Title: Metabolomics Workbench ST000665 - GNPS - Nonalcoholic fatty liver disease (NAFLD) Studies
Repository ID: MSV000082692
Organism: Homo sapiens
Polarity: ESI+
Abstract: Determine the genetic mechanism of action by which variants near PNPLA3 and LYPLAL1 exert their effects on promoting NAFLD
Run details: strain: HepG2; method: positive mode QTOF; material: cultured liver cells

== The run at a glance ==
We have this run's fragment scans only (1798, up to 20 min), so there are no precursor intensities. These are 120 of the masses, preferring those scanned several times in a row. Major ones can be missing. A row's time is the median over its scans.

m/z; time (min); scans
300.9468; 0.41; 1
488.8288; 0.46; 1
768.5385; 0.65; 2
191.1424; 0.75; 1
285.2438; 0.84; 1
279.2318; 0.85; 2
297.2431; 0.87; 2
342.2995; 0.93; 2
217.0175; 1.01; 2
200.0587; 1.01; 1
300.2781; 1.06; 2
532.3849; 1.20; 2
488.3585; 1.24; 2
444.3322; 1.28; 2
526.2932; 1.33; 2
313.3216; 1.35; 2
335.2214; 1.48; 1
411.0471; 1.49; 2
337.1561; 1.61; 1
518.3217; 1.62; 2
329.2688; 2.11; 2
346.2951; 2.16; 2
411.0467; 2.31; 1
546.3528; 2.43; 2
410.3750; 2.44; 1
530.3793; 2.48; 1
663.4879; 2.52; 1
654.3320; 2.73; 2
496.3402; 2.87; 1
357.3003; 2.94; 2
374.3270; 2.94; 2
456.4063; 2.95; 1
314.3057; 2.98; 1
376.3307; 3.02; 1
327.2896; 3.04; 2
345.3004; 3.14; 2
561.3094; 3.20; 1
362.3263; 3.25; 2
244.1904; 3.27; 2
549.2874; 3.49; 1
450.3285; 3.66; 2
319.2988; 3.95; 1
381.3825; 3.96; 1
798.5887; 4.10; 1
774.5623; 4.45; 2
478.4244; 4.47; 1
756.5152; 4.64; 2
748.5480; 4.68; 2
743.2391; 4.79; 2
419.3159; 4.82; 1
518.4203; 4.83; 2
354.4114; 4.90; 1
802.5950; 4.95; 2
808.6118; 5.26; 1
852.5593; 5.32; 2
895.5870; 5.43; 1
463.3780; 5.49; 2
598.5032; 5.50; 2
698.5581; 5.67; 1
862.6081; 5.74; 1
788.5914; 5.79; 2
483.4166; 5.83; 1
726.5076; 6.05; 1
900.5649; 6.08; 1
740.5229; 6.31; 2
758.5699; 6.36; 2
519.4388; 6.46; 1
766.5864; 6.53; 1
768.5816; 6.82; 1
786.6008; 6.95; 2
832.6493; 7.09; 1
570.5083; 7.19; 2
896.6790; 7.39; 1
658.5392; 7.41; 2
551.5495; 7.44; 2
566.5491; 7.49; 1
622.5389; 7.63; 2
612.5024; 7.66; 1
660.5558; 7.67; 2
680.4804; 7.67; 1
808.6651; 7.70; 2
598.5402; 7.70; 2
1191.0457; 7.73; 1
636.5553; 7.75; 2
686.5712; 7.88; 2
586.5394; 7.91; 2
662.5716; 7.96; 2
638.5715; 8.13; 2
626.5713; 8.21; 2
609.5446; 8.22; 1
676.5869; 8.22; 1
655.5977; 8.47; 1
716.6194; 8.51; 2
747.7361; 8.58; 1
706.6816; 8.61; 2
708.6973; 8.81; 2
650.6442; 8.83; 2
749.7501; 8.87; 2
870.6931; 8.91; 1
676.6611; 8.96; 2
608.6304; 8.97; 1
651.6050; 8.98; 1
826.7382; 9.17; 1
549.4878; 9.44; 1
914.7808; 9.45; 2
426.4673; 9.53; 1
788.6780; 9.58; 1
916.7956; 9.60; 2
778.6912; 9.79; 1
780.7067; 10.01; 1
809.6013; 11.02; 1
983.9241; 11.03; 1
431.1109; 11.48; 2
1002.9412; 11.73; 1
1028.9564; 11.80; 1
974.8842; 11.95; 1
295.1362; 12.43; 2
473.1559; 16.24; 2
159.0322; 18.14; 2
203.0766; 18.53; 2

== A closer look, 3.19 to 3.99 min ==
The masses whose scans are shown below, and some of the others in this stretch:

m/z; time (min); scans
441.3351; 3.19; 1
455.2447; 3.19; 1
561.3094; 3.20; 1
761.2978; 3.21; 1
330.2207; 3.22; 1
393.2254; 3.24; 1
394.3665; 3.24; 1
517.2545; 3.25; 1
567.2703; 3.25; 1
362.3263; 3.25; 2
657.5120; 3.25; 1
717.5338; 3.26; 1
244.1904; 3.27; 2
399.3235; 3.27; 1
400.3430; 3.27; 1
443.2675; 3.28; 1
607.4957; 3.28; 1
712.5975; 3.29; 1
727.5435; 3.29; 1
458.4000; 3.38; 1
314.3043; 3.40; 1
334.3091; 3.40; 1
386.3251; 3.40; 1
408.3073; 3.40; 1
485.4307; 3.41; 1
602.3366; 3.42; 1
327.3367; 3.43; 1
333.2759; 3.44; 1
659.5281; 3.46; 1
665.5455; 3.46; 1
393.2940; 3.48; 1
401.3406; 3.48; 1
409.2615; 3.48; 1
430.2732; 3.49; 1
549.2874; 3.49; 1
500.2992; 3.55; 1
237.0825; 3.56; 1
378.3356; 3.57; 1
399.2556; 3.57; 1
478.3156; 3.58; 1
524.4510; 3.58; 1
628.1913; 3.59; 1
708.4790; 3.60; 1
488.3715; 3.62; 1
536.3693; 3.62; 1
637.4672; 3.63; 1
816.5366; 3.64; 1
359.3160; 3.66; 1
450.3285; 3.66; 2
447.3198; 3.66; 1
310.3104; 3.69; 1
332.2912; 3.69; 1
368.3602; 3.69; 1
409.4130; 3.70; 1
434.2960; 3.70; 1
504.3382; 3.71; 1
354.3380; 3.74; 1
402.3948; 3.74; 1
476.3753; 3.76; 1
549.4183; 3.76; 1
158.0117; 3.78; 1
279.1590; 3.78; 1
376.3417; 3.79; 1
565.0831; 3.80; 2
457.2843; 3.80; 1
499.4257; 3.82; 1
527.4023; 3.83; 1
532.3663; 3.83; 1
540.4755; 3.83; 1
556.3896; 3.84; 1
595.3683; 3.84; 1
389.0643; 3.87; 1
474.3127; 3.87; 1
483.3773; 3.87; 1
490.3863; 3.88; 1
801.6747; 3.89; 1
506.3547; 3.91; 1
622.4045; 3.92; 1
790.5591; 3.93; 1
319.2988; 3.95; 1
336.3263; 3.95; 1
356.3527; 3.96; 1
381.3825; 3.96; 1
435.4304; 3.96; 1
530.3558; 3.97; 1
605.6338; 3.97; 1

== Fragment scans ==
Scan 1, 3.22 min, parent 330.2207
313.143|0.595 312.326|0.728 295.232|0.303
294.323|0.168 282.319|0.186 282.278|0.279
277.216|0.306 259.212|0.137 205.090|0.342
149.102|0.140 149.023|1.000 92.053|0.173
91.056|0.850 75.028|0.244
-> The ion is C24H28N+. Much of the strong signal is not assigned to this ion.

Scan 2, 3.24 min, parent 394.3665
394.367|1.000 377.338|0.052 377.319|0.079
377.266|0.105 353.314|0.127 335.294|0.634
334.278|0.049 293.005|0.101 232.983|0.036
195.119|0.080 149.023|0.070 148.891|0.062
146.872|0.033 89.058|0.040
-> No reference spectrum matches. Tentative formulas, best first: C25H48NO2+ 0.14. Precursor loses C3H9N to 335.294.

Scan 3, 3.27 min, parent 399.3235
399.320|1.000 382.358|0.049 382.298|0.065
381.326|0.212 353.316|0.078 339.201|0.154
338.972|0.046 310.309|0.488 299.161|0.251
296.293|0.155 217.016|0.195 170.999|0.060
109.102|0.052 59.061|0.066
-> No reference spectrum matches. Formula: undetermined. Precursor loses NH3 to 382.298. Small ions: 109.102 C8H13+, 59.061 C2H7N2+.

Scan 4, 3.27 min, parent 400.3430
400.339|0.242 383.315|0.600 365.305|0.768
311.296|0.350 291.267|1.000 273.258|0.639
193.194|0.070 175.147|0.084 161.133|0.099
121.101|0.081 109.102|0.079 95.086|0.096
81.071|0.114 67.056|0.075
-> The ion is C23H46NO4+.
Assigned peaks:
- 400.339: C23H46NO4+ precursor
- 383.315: C23H43O4+
- 365.305: C23H41O3+
- 311.296: C20H39O2+
- 291.267: C20H35O+
- 273.258: C20H33+
- 161.133: C12H17+
- 121.101: C9H13+
- 109.102: C8H13+
- 95.086: C7H11+
- 81.071: C6H9+

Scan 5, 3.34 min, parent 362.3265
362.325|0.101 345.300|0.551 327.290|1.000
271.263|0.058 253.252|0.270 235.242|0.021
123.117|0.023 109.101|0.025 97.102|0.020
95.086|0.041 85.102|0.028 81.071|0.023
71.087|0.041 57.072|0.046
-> Probably MG 17:0, C20H40O4, as [M+NH4]+.
Assigned peaks:
- 362.325: C20H44NO4+ precursor
- 345.300: C20H41O4+
- 327.290: C20H39O3+
- 271.263: C17H35O2+
- 253.252: C17H33O+
- 95.086: C7H11+

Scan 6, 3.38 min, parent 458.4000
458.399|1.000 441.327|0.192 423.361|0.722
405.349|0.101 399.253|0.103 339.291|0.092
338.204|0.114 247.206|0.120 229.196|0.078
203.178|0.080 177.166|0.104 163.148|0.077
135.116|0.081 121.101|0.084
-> The ion is C30H52NO2+.
Assigned peaks:
- 458.399: C30H52NO2+ precursor
- 423.361: C30H47O+
- 339.291: C24H37N+•
- 247.206: C17H27O+
- 229.196: C17H25+
- 163.148: C12H19+
- 121.101: C9H13+

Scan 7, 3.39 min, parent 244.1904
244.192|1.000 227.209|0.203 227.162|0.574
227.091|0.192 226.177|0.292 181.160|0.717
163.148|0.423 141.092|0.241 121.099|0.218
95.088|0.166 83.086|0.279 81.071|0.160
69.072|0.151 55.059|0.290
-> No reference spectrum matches. Formula: undetermined. Small ions: 141.092 C8H13O2+, 83.086 C6H11+.

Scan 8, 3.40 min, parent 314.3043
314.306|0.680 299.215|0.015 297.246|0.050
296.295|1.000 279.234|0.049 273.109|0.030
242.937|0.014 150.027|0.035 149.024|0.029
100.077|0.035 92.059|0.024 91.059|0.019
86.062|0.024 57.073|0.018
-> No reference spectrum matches. Tentative formulas, best first: C19H40NO2+ 0.77. The first would be C19H39NO2 as [M+H]+. Precursor loses H2O to 296.295.

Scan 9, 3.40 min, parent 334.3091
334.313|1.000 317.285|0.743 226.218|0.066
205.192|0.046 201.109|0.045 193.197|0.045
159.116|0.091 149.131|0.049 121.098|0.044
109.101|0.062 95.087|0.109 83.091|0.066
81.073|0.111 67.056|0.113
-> Ion formula probably C22H40NO+.
Assigned peaks:
- 334.313: C22H40NO+ precursor
- 317.285: C22H37O+
- 159.116: C12H15+
- 109.101: C8H13+
- 95.087: C7H11+

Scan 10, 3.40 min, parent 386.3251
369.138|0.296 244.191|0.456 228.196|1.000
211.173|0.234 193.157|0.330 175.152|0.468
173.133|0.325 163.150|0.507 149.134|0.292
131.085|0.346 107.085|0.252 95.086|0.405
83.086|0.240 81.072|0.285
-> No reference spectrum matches. Formula: undetermined. Small ions: 173.133 C13H17+, 149.134 C11H17+, 131.085 C10H11+, 107.085 C8H11+, 95.086 C7H11+, 83.086 C6H11+.

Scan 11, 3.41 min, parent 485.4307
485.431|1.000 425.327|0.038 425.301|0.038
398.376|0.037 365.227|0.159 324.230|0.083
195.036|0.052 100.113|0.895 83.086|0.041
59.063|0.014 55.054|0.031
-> Ion formula probably C28H57N2O4+.
Assigned peaks:
- 485.431: C28H57N2O4+ precursor
- 100.113: C6H14N+
- 83.086: C6H11+

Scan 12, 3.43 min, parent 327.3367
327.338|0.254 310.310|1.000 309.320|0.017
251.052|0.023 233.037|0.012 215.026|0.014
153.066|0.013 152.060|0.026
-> C20H43N2O+; most likely C20H42N2O as [M+H]+. No structure assigned.
Ranked candidates for C20H42N2O [M+H]+:
- N-(2-aminoethyl)octadecanamide, CCCCCCCCCCCCCCCCCC(=O)NCCN, p=0.46
- CCCCCCCCCCCCCCCCC(=O)NCCCN (in silico), p=0.03
- not listed, p=0.51
Assigned peaks:
- 327.338: C20H43N2O+ precursor
- 310.310: C20H40NO+

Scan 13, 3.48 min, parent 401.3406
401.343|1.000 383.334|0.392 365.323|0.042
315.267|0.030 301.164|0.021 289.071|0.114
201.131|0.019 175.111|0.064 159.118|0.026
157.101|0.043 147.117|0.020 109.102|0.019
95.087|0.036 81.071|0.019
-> C27H45O2+; most likely C27H44O2 as [M+H]+. No structure assigned. Class: Steroids and steroid derivatives.
Ranked candidates:
- alfacalcidol, C=C1C(=CC=C2CCCC3(C)C2CCC3C(C)CCCC(C)C)CC(O)CC1O as [M+H]+, p=0.27
- 25-epoxycholesterol, CC(CCC1OC1(C)C)C1CCC2C3CC=C4CC(O)CCC4(C)C3CCC12C as [M+H]+, p=0.11
- cholesta-5,7-dien-3beta,25-diol, CC(CCCC(C)(C)O)C1CCC2C3=CC=C4CC(O)CCC4(C)C3CCC21C as [M+H]+, p=0.09
- cholestan-6-oxo-3,5-diol (LMST01010126), CC(C)CCCC(C)C1CCC2C3CC(=O)C4(O)CC(O)CCC4(C)C3CCC12C as [M+H-H2O]+, p=0.05
- not listed, p=0.48
Assigned peaks:
- 401.343: C27H45O2+ precursor
- 383.334: C27H43O+
- 365.323: C27H41+
- 315.267: C22H35O+
- 175.111: C12H15O+
- 159.118: C12H15+
- 157.101: C12H13+
- 147.117: C11H15+
- 109.102: C8H13+

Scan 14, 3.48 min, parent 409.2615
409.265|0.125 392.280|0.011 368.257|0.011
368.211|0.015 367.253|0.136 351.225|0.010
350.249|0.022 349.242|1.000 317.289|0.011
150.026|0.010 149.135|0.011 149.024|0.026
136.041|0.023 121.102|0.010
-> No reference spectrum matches. Tentative formulas, best first: C20H41O6S+ 0.27. Precursor loses C2H2O to 367.253, C2H4O2 to 349.242.

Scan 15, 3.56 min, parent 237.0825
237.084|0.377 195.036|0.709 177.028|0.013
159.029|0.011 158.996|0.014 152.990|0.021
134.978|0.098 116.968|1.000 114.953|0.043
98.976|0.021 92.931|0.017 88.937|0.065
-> Likely inorganic or metal-containing ion.

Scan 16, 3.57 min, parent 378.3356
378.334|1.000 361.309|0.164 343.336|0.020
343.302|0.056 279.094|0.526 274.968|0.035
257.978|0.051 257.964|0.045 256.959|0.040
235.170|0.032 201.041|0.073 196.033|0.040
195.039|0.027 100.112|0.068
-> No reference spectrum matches. Formula: undetermined. Precursor loses NH3 to 361.309. Small ions: 100.112 C6H14N+.

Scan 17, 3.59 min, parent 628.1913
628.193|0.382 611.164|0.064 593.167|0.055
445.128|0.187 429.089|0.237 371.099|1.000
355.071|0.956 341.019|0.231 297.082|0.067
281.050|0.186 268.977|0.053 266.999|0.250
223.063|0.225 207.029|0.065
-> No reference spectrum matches. Formula: undetermined.

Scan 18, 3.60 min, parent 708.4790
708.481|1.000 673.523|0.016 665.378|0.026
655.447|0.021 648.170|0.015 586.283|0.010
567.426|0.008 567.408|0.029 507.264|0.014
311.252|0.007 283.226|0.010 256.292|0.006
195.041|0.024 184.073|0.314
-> Ion formula probably C36H71NO10P+. Class: Glycerophospholipids.
Assigned peaks:
- 708.481: C36H71NO10P+ precursor
- 195.041: C6H12O5P+
- 184.073: C5H15NO4P+

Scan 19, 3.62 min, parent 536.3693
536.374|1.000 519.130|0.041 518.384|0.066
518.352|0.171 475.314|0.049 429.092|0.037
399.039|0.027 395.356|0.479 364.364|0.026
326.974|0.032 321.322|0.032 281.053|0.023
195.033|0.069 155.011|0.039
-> Level 3: LPE 22:1 | C27H54NO7P | [M+H]+.
Assigned peaks:
- 536.374: C27H55NO7P+ precursor
- 155.011: C3H8O5P+

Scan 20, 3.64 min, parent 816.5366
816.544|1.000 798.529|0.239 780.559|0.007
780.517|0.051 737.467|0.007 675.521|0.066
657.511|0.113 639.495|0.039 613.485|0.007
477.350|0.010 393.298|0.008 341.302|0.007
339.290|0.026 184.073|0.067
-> Ion formula probably C43H79NO11P+.
Assigned peaks:
- 816.544: C43H79NO11P+ precursor
- 798.529: C43H77NO10P+
- 780.517: C43H75NO9P+
- 675.521: C41H71O7+
- 477.350: C29H50O3P+
- 339.290: C21H39O3+
- 184.073: C5H15NO4P+

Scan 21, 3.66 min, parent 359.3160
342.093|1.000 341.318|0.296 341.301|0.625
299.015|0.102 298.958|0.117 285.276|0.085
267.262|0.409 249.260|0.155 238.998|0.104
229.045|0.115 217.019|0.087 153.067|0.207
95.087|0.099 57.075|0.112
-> Ion formula probably C21H43O4+. The call may need more than this one scan.

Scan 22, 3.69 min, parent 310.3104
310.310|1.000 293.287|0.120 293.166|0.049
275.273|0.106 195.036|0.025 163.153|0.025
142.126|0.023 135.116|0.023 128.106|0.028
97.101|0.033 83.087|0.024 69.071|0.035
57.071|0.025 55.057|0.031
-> The ion is C20H40NO+.

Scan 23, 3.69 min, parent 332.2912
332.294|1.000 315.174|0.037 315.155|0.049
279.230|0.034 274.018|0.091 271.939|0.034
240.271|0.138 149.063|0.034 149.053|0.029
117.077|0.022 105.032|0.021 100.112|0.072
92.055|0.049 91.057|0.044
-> The ion is C20H39NNaO+. Another ion of the same compound would help confirm this.

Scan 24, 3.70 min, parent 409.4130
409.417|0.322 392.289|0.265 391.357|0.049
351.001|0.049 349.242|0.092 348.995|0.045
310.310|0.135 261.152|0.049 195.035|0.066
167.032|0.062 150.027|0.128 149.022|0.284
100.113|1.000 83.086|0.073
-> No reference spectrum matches. Formula: undetermined. Small ions: 100.113 C6H14N+, 83.086 C6H11+.

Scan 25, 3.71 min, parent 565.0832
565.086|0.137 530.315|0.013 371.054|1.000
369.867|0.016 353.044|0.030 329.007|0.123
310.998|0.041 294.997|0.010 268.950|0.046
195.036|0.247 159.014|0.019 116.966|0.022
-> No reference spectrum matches. Tentative formulas, best first: C16H27N2O16P2+ 0.12.

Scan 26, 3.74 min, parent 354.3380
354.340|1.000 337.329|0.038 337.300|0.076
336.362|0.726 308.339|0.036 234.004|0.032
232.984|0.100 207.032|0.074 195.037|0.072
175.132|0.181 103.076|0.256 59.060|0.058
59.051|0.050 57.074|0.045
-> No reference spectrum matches. Formula: undetermined. Small ions: 103.076 C5H11O2+, 59.060 C2H7N2+.

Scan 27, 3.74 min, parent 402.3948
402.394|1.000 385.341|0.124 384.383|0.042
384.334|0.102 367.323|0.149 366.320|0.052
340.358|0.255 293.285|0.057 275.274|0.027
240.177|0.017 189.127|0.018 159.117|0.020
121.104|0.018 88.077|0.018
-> C24H52NO3+; most likely C24H51NO3 as [M+H]+. No structure assigned.

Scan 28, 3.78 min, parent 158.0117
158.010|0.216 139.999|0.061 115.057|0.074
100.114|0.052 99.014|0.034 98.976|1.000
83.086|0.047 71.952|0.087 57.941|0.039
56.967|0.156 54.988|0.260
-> Likely inorganic or metal-containing ion.

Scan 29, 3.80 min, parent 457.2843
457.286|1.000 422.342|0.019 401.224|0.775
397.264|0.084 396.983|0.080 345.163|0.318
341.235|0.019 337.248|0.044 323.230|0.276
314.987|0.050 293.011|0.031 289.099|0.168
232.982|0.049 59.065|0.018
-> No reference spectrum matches. Formula: undetermined. Precursor loses C4H8 to 401.224, C2H4O2 to 397.264.

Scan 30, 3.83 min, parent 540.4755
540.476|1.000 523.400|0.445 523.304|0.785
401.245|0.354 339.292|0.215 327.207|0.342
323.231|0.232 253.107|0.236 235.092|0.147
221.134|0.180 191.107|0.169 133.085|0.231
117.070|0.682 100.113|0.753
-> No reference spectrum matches. Formula: undetermined. Small ions: 117.070 C9H9+, 100.113 C6H14N+.

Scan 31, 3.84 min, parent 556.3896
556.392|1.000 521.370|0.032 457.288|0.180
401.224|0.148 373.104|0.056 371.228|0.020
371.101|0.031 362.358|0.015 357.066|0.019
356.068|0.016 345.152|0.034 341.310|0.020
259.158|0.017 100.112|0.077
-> Ion formula probably C34H55NO3P+.
Ranked candidates for C34H54NO3P [M+H]+:
- CC(C)(C)c1cc(C(C)(C)C)c2op(OCCCCCCN)oc3c(C(C)(C)C)cc(C(C)(C)C)cc3c2c1, p=0.41
- CC(C)(C)NCCOp1oc2c(C(C)(C)C)cc(C(C)(C)C)cc2c2cc(C(C)(C)C)cc(C(C)(C)C)c2o1, p=0.13
- not listed, p=0.46
Assigned peaks:
- 556.392: C34H55NO3P+ precursor
- 457.288: C28H42O3P+
- 401.224: C24H34O3P+
- 341.310: C24H39N+•
- 100.112: C6H14N+

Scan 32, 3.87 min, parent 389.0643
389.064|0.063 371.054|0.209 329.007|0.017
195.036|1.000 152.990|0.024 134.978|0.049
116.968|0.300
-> Possibly a dimer of the ion at 195.036. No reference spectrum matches. Formula: undetermined. Precursor loses H2O to 371.054.

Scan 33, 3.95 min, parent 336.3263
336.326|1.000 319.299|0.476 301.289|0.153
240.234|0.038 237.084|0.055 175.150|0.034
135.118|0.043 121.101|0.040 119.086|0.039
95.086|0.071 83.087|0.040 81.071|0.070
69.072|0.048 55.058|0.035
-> The ion is C22H42NO+.
Assigned peaks:
- 336.326: C22H42NO+ precursor
- 319.299: C22H39O+
- 301.289: C22H37+
- 240.234: C15H30NO+
- 135.118: C10H15+
- 121.101: C9H13+
- 119.086: C9H11+
- 95.086: C7H11+

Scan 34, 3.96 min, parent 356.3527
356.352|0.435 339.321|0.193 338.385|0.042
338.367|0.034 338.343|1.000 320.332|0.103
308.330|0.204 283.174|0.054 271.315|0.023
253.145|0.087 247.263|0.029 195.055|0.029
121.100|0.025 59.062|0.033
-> The ion is C22H46NO2+.
Assigned peaks:
- 356.352: C22H46NO2+ precursor
- 338.343: C22H44NO+
- 320.332: C22H42N+
- 308.330: C21H42N+

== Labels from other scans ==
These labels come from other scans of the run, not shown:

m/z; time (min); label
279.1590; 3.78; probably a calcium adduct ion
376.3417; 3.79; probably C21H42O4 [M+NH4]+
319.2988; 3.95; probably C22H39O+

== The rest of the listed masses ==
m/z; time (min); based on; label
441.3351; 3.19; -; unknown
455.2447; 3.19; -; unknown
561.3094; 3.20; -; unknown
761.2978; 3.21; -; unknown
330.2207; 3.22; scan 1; probably C24H28N+ (the spectrum may be mixed)
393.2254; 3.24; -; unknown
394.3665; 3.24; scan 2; unknown
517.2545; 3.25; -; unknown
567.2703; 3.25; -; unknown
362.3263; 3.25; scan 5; likely MG 17:0, C20H40O4 [M+NH4]+
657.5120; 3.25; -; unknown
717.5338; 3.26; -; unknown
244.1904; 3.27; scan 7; unknown
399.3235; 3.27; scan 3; unknown
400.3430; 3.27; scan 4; C23H46NO4+
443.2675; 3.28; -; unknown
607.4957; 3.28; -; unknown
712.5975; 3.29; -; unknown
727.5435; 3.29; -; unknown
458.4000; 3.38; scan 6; C30H52NO2+
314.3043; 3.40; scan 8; unknown
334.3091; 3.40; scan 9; tentatively C22H40NO+
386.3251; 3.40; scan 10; unknown
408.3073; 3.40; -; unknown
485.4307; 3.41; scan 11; tentatively C28H57N2O4+
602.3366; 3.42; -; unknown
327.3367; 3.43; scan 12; probably C20H42N2O [M+H]+
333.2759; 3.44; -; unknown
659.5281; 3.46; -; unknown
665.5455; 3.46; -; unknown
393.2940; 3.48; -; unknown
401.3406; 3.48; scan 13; probably C27H44O2 [M+H]+
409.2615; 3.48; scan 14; unknown
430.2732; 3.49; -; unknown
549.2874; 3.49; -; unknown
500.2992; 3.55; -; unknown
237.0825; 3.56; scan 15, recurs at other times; probably an inorganic or metal-containing ion (perhaps background, or a peak's tail)
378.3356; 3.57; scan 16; unknown
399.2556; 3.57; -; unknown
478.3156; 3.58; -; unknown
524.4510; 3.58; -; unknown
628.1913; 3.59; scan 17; unknown
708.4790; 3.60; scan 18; tentatively C36H71NO10P+
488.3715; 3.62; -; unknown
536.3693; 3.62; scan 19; LPE 22:1, C27H54NO7P [M+H]+
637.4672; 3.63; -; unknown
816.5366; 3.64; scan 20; tentatively C43H79NO11P+
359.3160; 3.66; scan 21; tentatively C21H43O4+
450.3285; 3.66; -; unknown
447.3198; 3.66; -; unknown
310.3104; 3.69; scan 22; probably C20H40NO+
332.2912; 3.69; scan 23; probably C20H39NNaO+
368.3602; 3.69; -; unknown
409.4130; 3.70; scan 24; unknown
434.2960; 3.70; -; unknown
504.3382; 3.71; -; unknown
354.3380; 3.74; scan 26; unknown
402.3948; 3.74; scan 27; probably C24H51NO3 [M+H]+
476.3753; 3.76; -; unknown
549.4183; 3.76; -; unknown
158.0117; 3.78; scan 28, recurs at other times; probably an inorganic or metal-containing ion (perhaps background, or a peak's tail)
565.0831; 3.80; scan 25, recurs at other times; unknown (perhaps background, or a peak's tail)
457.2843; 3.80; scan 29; unknown
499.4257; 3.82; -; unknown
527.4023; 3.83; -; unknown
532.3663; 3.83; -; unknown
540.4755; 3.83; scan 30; unknown
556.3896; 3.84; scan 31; tentatively C34H55NO3P+
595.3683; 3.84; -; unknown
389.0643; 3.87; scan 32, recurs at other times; unknown (perhaps background, or a peak's tail)
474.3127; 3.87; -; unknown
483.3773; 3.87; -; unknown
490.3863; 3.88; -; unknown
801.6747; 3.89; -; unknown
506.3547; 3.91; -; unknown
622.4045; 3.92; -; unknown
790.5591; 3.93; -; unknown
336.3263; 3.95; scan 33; C22H42NO+
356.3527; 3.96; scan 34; C22H46NO2+
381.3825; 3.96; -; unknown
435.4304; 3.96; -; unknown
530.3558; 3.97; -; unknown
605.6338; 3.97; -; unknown